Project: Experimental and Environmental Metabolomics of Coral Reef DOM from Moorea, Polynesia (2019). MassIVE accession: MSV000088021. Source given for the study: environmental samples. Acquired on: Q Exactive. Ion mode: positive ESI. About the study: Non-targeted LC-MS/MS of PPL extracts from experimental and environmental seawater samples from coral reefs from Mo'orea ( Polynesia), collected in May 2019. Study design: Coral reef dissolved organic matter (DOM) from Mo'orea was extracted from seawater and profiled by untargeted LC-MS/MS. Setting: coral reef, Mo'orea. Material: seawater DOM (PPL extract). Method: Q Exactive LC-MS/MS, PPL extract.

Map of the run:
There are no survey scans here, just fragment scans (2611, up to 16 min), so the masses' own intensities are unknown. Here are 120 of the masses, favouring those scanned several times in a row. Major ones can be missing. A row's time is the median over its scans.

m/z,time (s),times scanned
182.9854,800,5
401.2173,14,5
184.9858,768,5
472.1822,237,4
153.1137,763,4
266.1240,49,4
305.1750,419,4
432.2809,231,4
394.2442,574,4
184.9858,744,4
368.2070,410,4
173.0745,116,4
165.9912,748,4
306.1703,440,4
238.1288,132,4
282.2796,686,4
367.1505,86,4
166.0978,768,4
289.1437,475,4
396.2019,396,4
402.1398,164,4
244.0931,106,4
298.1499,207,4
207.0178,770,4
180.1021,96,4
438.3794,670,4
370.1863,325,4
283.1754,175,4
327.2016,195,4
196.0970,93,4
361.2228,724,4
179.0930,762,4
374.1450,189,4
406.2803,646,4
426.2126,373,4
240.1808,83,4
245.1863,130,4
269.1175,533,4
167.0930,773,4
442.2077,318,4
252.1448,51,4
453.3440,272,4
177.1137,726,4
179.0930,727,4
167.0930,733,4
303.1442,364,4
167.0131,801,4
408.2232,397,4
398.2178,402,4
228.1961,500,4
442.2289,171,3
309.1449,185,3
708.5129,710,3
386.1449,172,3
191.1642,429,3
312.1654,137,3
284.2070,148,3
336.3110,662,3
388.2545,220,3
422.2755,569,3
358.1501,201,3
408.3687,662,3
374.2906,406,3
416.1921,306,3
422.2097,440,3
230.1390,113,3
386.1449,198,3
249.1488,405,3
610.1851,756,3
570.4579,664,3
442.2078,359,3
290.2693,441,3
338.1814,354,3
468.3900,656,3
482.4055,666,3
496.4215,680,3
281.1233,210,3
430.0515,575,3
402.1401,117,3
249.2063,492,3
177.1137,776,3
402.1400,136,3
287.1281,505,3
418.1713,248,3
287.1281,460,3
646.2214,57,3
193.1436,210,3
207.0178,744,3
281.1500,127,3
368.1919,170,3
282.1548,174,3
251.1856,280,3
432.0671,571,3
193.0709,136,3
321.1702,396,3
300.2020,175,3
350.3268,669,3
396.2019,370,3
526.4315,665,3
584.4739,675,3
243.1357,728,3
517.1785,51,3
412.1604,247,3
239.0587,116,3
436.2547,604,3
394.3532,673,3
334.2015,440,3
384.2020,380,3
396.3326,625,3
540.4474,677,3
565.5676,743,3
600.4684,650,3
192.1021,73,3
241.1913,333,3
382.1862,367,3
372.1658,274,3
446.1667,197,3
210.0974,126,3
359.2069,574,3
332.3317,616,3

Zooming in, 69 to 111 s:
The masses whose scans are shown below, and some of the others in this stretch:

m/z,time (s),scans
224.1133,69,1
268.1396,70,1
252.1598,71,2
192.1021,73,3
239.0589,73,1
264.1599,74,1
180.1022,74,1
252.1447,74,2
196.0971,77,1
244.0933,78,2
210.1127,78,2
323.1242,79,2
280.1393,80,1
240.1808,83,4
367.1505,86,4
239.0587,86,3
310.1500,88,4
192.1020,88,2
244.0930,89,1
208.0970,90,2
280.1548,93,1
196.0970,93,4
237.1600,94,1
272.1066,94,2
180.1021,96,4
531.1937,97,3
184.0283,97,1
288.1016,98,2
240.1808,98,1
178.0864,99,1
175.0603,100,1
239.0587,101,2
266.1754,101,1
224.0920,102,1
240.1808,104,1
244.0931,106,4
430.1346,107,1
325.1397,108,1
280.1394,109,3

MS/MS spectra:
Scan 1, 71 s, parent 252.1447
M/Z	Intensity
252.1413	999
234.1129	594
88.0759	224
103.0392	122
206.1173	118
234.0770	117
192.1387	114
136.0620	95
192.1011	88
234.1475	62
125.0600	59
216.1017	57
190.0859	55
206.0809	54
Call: Best ion formula, uncertain: C10H22NO6+. Another ion of the same compound would help confirm this.

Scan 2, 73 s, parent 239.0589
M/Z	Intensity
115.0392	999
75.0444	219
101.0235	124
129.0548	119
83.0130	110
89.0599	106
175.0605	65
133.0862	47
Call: Best ion formula, uncertain: C8H15O6S+.
Annotated peaks:
- m/z 175.0605 C7H11O5+ loss of CH4OS
- m/z 133.0862 C6H13O3+ loss of C2H2O3S
- m/z 129.0548 C6H9O3+ loss of C2H6O3S
- m/z 115.0392 C5H7O3+ loss of C3H8O3S
- m/z 101.0235 C4H5O3+ loss of C4H10O3S
- m/z 89.0599 C4H9O2+ loss of C4H6O4S
- m/z 83.0130 C4H3O2+
- m/z 75.0444 C3H7O2+ loss of C5H8O4S

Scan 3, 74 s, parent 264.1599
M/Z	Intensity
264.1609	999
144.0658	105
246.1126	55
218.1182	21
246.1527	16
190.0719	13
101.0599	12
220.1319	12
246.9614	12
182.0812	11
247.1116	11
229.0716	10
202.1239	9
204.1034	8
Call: Best ion formula, uncertain: C15H22NO3+.
Annotated peaks:
- m/z 264.1609 precursor
- m/z 218.1182 C13H16NO2+ loss of C2H6O
- m/z 202.1239 C13H16NO+ loss of C2H6O2
- m/z 182.0812 C9H12NO3+ loss of C6H10
- m/z 144.0658 C6H10NO3+ loss of C9H12
- m/z 101.0599 C5H9O2+ loss of C10H13NO

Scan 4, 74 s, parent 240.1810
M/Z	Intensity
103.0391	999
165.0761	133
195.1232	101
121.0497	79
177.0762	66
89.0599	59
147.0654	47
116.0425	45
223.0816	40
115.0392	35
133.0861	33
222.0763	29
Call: Ion C10H26NO5+, likely [M+NH4]+ of C10H22O5; structure open.
Annotated peaks:
- m/z 195.1232 C8H19O5+ loss of C2H7N
- m/z 121.0497 C4H9O4+
- m/z 103.0391 C4H7O3+
- m/z 89.0599 C4H9O2+

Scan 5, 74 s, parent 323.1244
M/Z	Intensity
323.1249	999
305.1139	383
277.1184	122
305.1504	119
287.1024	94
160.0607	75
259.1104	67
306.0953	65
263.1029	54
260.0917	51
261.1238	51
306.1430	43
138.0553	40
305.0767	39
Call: The ion is C15H19N2O6+.
Annotated peaks:
- m/z 323.1249 precursor
- m/z 305.1139 C15H17N2O5+ loss of H2O
- m/z 287.1024 C15H15N2O4+ loss of 2 H2O
- m/z 277.1184 C14H17N2O4+ loss of CH2O2
- m/z 263.1029 C13H15N2O4+ loss of C2H4O2
- m/z 261.1238 C14H17N2O3+ loss of CH2O3
- m/z 260.0917 C14H14NO4+ loss of CH5NO2
- m/z 160.0607 C6H10NO4+ loss of C9H9NO2
- m/z 138.0553 C7H8NO2+ loss of C8H11NO4

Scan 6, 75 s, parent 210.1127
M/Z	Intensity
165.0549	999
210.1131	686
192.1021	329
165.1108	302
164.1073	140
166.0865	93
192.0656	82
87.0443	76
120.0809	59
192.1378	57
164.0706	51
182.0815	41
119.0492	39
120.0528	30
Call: The ion is C11H16NO3+.
Annotated peaks:
- m/z 210.1131 precursor
- m/z 192.1021 C11H14NO2+ loss of H2O
- m/z 182.0815 C9H12NO3+ loss of C2H4
- m/z 166.0865 C9H12NO2+ loss of C2H4O
- m/z 165.0549 C9H9O3+ loss of C2H7N
- m/z 164.1073 C10H14NO+ loss of CH2O2
- m/z 164.0706 C9H10NO2+ loss of C2H6O
- m/z 120.0809 C8H10N+ loss of C3H6O3
- m/z 87.0443 C4H7O2+ loss of C7H9NO

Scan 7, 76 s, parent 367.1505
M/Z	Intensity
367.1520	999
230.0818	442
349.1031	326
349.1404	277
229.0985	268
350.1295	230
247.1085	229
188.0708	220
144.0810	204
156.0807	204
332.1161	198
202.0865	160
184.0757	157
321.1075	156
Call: Precursor loses H2O to 349.1404. Fragments with one fitting formula: 156.0807 C11H10N+, 144.0810 C10H10N+.

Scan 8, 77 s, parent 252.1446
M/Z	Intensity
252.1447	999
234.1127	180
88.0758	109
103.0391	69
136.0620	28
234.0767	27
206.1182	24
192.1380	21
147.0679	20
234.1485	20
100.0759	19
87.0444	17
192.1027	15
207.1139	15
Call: Best ion formula, uncertain: C10H22NO6+. Another ion of the same compound would help confirm this.

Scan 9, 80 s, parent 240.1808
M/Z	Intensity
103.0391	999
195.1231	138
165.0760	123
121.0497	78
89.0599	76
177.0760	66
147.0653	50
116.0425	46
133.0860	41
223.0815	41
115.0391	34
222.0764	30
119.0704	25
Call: Ion C10H26NO5+, likely [M+NH4]+ of C10H22O5; structure open.
Annotated peaks:
- m/z 195.1231 C8H19O5+ loss of C2H7N
- m/z 121.0497 C4H9O4+
- m/z 103.0391 C4H7O3+
- m/z 89.0599 C4H9O2+

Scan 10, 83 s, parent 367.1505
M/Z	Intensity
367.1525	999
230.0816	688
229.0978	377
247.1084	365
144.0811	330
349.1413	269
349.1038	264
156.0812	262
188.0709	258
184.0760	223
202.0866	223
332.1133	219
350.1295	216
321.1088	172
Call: Precursor loses H2O + NH3 to 332.1133, C2H6O to 321.1088. Ranked ion formulas (unconfirmed): C17H23N2O7+, score 0.88. Top candidate: [M+H]+ of C17H22N2O7. If C17H23N2O7+: fragment formulas: 332.1133 C17H18NO6+, 321.1088 C15H17N2O6+, 247.1084 C13H15N2O3+, 230.0816 C13H12NO3+, 229.0978 C13H13N2O2+, 202.0866 C12H12NO2+, 188.0709 C11H10NO2+, 184.0760 C12H10NO+, 156.0812 C11H10N+, 144.0811 C10H10N+. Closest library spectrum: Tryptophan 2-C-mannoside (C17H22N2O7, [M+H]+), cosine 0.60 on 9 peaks; too weak to name it.

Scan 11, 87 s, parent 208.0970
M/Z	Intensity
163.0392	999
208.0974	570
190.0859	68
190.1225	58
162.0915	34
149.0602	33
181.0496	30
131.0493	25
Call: The ion is C11H14NO3+.
Annotated peaks:
- m/z 208.0974 precursor
- m/z 190.0859 C11H12NO2+ loss of H2O
- m/z 163.0392 C9H7O3+ loss of C2H7N

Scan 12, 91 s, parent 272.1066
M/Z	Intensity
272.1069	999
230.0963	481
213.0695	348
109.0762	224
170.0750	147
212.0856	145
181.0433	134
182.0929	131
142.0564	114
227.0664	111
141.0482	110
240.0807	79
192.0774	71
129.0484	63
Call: Ion C11H18N3O3S+, likely [M+H]+ of C11H17N3O3S; structure open. Class: Carboxylic acids and derivatives.
Chance of each structure for C11H17N3O3S [M+H]+:
- COC(=O)C(Cc1c(SC)ncn1C)NC(C)=O (in silico), p=11%
- none of these, p=89%
Annotated peaks:
- m/z 272.1069 precursor
- m/z 240.0807 C10H14N3O2S+ loss of CH4O
- m/z 230.0963 C9H16N3O2S+ loss of C2H2O
- m/z 213.0695 C9H13N2O2S+ loss of C2H5NO
- m/z 212.0856 C9H14N3OS+ loss of C2H4O2
- m/z 192.0774 C9H10N3O2+
- m/z 182.0929 C8H12N3O2+ loss of C3H6OS
- m/z 181.0433 C8H9N2OS+ loss of C3H9NO2
- m/z 170.0750 C7H12N3S+ loss of C4H6O3
- m/z 141.0482 C6H9N2S+ loss of C5H9NO3
- m/z 129.0484 C5H9N2S+ loss of C6H9NO3
- m/z 109.0762 C6H9N2+ loss of C5H9NO3S

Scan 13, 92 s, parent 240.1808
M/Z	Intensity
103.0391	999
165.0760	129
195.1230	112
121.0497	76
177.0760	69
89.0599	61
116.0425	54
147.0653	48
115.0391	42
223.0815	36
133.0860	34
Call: Ion C10H26NO5+, likely [M+NH4]+ of C10H22O5; structure open.
Annotated peaks:
- m/z 195.1230 C8H19O5+ loss of C2H7N
- m/z 121.0497 C4H9O4+
- m/z 115.0391 C5H7O3+
- m/z 103.0391 C4H7O3+
- m/z 89.0599 C4H9O2+

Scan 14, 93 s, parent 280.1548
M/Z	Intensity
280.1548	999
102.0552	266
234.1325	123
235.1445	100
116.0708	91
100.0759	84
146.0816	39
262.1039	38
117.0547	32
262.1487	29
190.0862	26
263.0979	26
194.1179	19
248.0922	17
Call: The ion is C15H22NO4+.
Annotated peaks:
- m/z 280.1548 precursor
- m/z 194.1179 C11H16NO2+ loss of C4H6O2
- m/z 190.0862 C11H12NO2+ loss of C4H10O2
- m/z 146.0816 C6H12NO3+ loss of C9H10O
- m/z 117.0547 C5H9O3+ loss of C10H13NO
- m/z 116.0708 C5H10NO2+ loss of C10H12O2
- m/z 102.0552 C4H8NO2+ loss of C11H14O2
- m/z 100.0759 C5H10NO+ loss of C10H12O3

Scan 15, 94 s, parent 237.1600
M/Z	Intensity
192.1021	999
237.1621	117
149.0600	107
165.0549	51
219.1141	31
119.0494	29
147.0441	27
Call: Ion C13H21N2O2+, likely [M+H]+ of C13H20N2O2; structure open.
Annotated peaks:
- m/z 237.1621 precursor
- m/z 192.1021 C11H14NO2+ loss of C2H7N
- m/z 149.0600 C9H9O2+ loss of C4H12N2

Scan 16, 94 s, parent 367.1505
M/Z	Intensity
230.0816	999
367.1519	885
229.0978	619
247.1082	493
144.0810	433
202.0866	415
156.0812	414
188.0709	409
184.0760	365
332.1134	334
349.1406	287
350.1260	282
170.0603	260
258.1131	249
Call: Precursor loses H2O to 349.1406, H2O + NH3 to 332.1134. Ranked ion formulas (unconfirmed): C17H23N2O7+, score 0.94. Top candidate: [M+H]+ of C17H22N2O7. If C17H23N2O7+: fragments: 349.1406 C17H21N2O6+, 332.1134 C17H18NO6+, 258.1131 C15H16NO3+, 247.1082 C13H15N2O3+, 230.0816 C13H12NO3+, 229.0978 C13H13N2O2+, 202.0866 C12H12NO2+, 188.0709 C11H10NO2+, 184.0760 C12H10NO+, 170.0603 C11H8NO+, 156.0812 C11H10N+, 144.0810 C10H10N+.

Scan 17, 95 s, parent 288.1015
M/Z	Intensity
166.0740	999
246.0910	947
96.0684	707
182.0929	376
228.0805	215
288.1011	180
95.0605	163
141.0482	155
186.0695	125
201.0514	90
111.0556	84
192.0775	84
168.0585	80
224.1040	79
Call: Ion C11H18N3O4S+, likely [M+H]+ of C11H17N3O4S; structure open. Class: Carboxylic acids and derivatives.
Annotated peaks:
- m/z 288.1011 precursor
- m/z 246.0910 C9H16N3O3S+ loss of C2H2O
- m/z 228.0805 C9H14N3O2S+ loss of C2H4O2
- m/z 224.1040 C10H14N3O3+ loss of CH4OS
- m/z 192.0775 C9H10N3O2+
- m/z 186.0695 C7H12N3OS+ loss of C4H6O3
- m/z 182.0929 C8H12N3O2+ loss of C3H6O2S
- m/z 168.0585 C7H10N3S+ loss of C4H8O4
- m/z 166.0740 C8H10N2O2+•
- m/z 141.0482 C6H9N2S+ loss of C5H9NO4
- m/z 111.0556 C5H7N2O+ loss of C6H11NO3S
- m/z 95.0605 C5H7N2+ loss of C6H11NO4S

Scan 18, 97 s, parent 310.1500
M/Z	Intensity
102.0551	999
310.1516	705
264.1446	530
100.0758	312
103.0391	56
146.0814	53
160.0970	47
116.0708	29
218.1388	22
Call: Best ion formula, uncertain: C12H24NO8+.
Annotated peaks:
- m/z 310.1516 precursor
- m/z 264.1446 C11H22NO6+ loss of CH2O2
- m/z 160.0970 C7H14NO3+ loss of C5H10O5
- m/z 146.0814 C6H12NO3+ loss of C6H12O5
- m/z 103.0391 C4H7O3+
- m/z 102.0551 C4H8NO2+
- m/z 100.0758 C5H10NO+

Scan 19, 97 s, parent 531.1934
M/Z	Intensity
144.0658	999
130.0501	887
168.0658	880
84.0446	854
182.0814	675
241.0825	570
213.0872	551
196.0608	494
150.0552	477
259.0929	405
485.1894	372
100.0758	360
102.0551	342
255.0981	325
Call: Ion C21H31N4O12+, likely [M+H]+ of C21H30N4O12; structure open. Class: Carboxylic acids and derivatives.
Annotated peaks:
- m/z 485.1894 C20H29N4O10+ loss of CH2O2
- m/z 259.0929 C10H15N2O6+
- m/z 255.0981 C11H15N2O5+
- m/z 241.0825 C10H13N2O5+
- m/z 213.0872 C9H13N2O4+
- m/z 196.0608 C9H10NO4+
- m/z 182.0814 C9H12NO3+
- m/z 168.0658 C8H10NO3+
- m/z 150.0552 C8H8NO2+
- m/z 144.0658 C6H10NO3+
- m/z 130.0501 C5H8NO3+
- m/z 102.0551 C4H8NO2+
- m/z 100.0758 C5H10NO+
- m/z 84.0446 C4H6NO+

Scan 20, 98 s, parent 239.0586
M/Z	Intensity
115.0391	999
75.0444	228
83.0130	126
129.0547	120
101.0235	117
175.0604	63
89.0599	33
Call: Best ion formula, uncertain: C8H15O6S+.
Annotated peaks:
- m/z 175.0604 C7H11O5+ loss of CH4OS
- m/z 129.0547 C6H9O3+ loss of C2H6O3S
- m/z 115.0391 C5H7O3+ loss of C3H8O3S
- m/z 101.0235 C4H5O3+ loss of C4H10O3S
- m/z 83.0130 C4H3O2+
- m/z 75.0444 C3H7O2+ loss of C5H8O4S

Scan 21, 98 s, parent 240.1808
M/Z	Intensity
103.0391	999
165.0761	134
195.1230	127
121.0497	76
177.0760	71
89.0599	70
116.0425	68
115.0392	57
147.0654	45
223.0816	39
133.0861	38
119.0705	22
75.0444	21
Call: Ion C10H26NO5+, likely [M+NH4]+ of C10H22O5; structure open.
Annotated peaks:
- m/z 195.1230 C8H19O5+ loss of C2H7N
- m/z 121.0497 C4H9O4+
- m/z 115.0392 C5H7O3+
- m/z 103.0391 C4H7O3+
- m/z 89.0599 C4H9O2+

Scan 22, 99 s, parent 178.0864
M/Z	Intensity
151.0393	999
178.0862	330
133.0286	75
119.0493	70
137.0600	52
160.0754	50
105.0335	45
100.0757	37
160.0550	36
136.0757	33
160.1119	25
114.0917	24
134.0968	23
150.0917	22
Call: Best ion formula, uncertain: C10H12NO2+.

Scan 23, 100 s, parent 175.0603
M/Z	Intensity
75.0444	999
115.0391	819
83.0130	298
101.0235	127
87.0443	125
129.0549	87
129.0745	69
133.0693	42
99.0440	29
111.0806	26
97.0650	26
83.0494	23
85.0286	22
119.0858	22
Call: The ion is C7H11O5+.
Annotated peaks:
- m/z 129.0549 C6H9O3+ loss of CH2O2
- m/z 115.0391 C5H7O3+ loss of C2H4O2
- m/z 101.0235 C4H5O3+ loss of C3H6O2
- m/z 87.0443 C4H7O2+ loss of C3H4O3
- m/z 83.0130 C4H3O2+ loss of C3H8O3
- m/z 75.0444 C3H7O2+ loss of C4H4O3

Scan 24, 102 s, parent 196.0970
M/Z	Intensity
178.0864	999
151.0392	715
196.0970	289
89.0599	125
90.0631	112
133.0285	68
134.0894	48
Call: The ion is C10H14NO3+.
Annotated peaks:
- m/z 196.0970 precursor
- m/z 178.0864 C10H12NO2+ loss of H2O
- m/z 151.0392 C8H7O3+ loss of C2H7N
- m/z 133.0285 C8H5O2+
- m/z 89.0599 C4H9O2+ loss of C6H5NO

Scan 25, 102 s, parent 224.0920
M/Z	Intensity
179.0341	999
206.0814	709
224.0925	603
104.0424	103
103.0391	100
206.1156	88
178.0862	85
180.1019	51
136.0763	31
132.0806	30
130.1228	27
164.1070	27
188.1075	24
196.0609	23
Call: The ion is C11H14NO4+.
Annotated peaks:
- m/z 224.0925 precursor
- m/z 206.0814 C11H12NO3+ loss of H2O
- m/z 180.1019 C10H14NO2+ loss of CO2
- m/z 179.0341 C9H7O4+ loss of C2H7N
- m/z 178.0862 C10H12NO2+ loss of CH2O2
- m/z 103.0391 C4H7O3+ loss of C7H7NO

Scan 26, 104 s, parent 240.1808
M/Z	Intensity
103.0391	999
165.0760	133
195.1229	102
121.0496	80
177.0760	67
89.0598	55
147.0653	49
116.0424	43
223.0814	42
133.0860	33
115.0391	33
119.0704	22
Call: Ion C10H26NO5+, likely [M+NH4]+ of C10H22O5; structure open.
Annotated peaks:
- m/z 195.1229 C8H19O5+ loss of C2H7N
- m/z 121.0496 C4H9O4+
- m/z 103.0391 C4H7O3+
- m/z 89.0598 C4H9O2+

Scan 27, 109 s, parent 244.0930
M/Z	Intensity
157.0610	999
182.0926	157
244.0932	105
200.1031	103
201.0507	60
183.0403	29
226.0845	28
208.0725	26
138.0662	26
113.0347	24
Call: Ion C9H14N3O5+, likely [M+H]+ of C9H13N3O5; structure open.
Annotated peaks:
- m/z 244.0932 precursor
- m/z 201.0507 C7H9N2O5+ loss of C2H5N
- m/z 200.1031 C8H14N3O3+ loss of CO2
- m/z 182.0926 C8H12N3O2+ loss of CH2O3
- m/z 157.0610 C6H9N2O3+ loss of C3H5NO2

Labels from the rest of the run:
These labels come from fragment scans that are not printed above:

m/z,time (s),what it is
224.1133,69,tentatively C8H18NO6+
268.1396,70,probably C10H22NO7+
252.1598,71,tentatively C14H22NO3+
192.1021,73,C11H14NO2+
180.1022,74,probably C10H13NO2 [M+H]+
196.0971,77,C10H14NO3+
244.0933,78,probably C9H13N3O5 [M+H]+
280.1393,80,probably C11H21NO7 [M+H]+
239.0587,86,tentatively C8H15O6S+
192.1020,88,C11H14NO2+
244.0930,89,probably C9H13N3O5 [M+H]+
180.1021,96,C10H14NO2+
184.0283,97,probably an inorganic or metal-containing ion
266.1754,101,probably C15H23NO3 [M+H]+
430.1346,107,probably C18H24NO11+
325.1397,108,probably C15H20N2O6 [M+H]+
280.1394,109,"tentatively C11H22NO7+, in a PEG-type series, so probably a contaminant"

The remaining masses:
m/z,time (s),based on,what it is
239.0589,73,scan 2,tentatively C8H15O6S+
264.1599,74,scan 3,tentatively C15H22NO3+
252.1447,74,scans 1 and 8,tentatively C10H22NO6+
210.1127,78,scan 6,C11H16NO3+
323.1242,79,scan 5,C15H19N2O6+
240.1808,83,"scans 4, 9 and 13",probably C10H22O5 [M+NH4]+
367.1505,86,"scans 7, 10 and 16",not assigned
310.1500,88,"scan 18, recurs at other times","tentatively C12H24NO8+ (perhaps background, or a peak's tail)"
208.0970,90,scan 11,C11H14NO3+
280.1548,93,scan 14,C15H22NO4+
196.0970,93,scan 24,C10H14NO3+
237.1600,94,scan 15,probably C13H20N2O2 [M+H]+
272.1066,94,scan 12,probably C11H17N3O3S [M+H]+
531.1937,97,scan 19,probably C21H30N4O12 [M+H]+
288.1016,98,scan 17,probably C11H17N3O4S [M+H]+
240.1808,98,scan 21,probably C10H22O5 [M+NH4]+
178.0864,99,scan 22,tentatively C10H12NO2+
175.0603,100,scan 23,C7H11O5+
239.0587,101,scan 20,tentatively C8H15O6S+
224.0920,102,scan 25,C11H14NO4+
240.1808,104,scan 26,probably C10H22O5 [M+NH4]+
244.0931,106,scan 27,probably C9H13N3O5 [M+H]+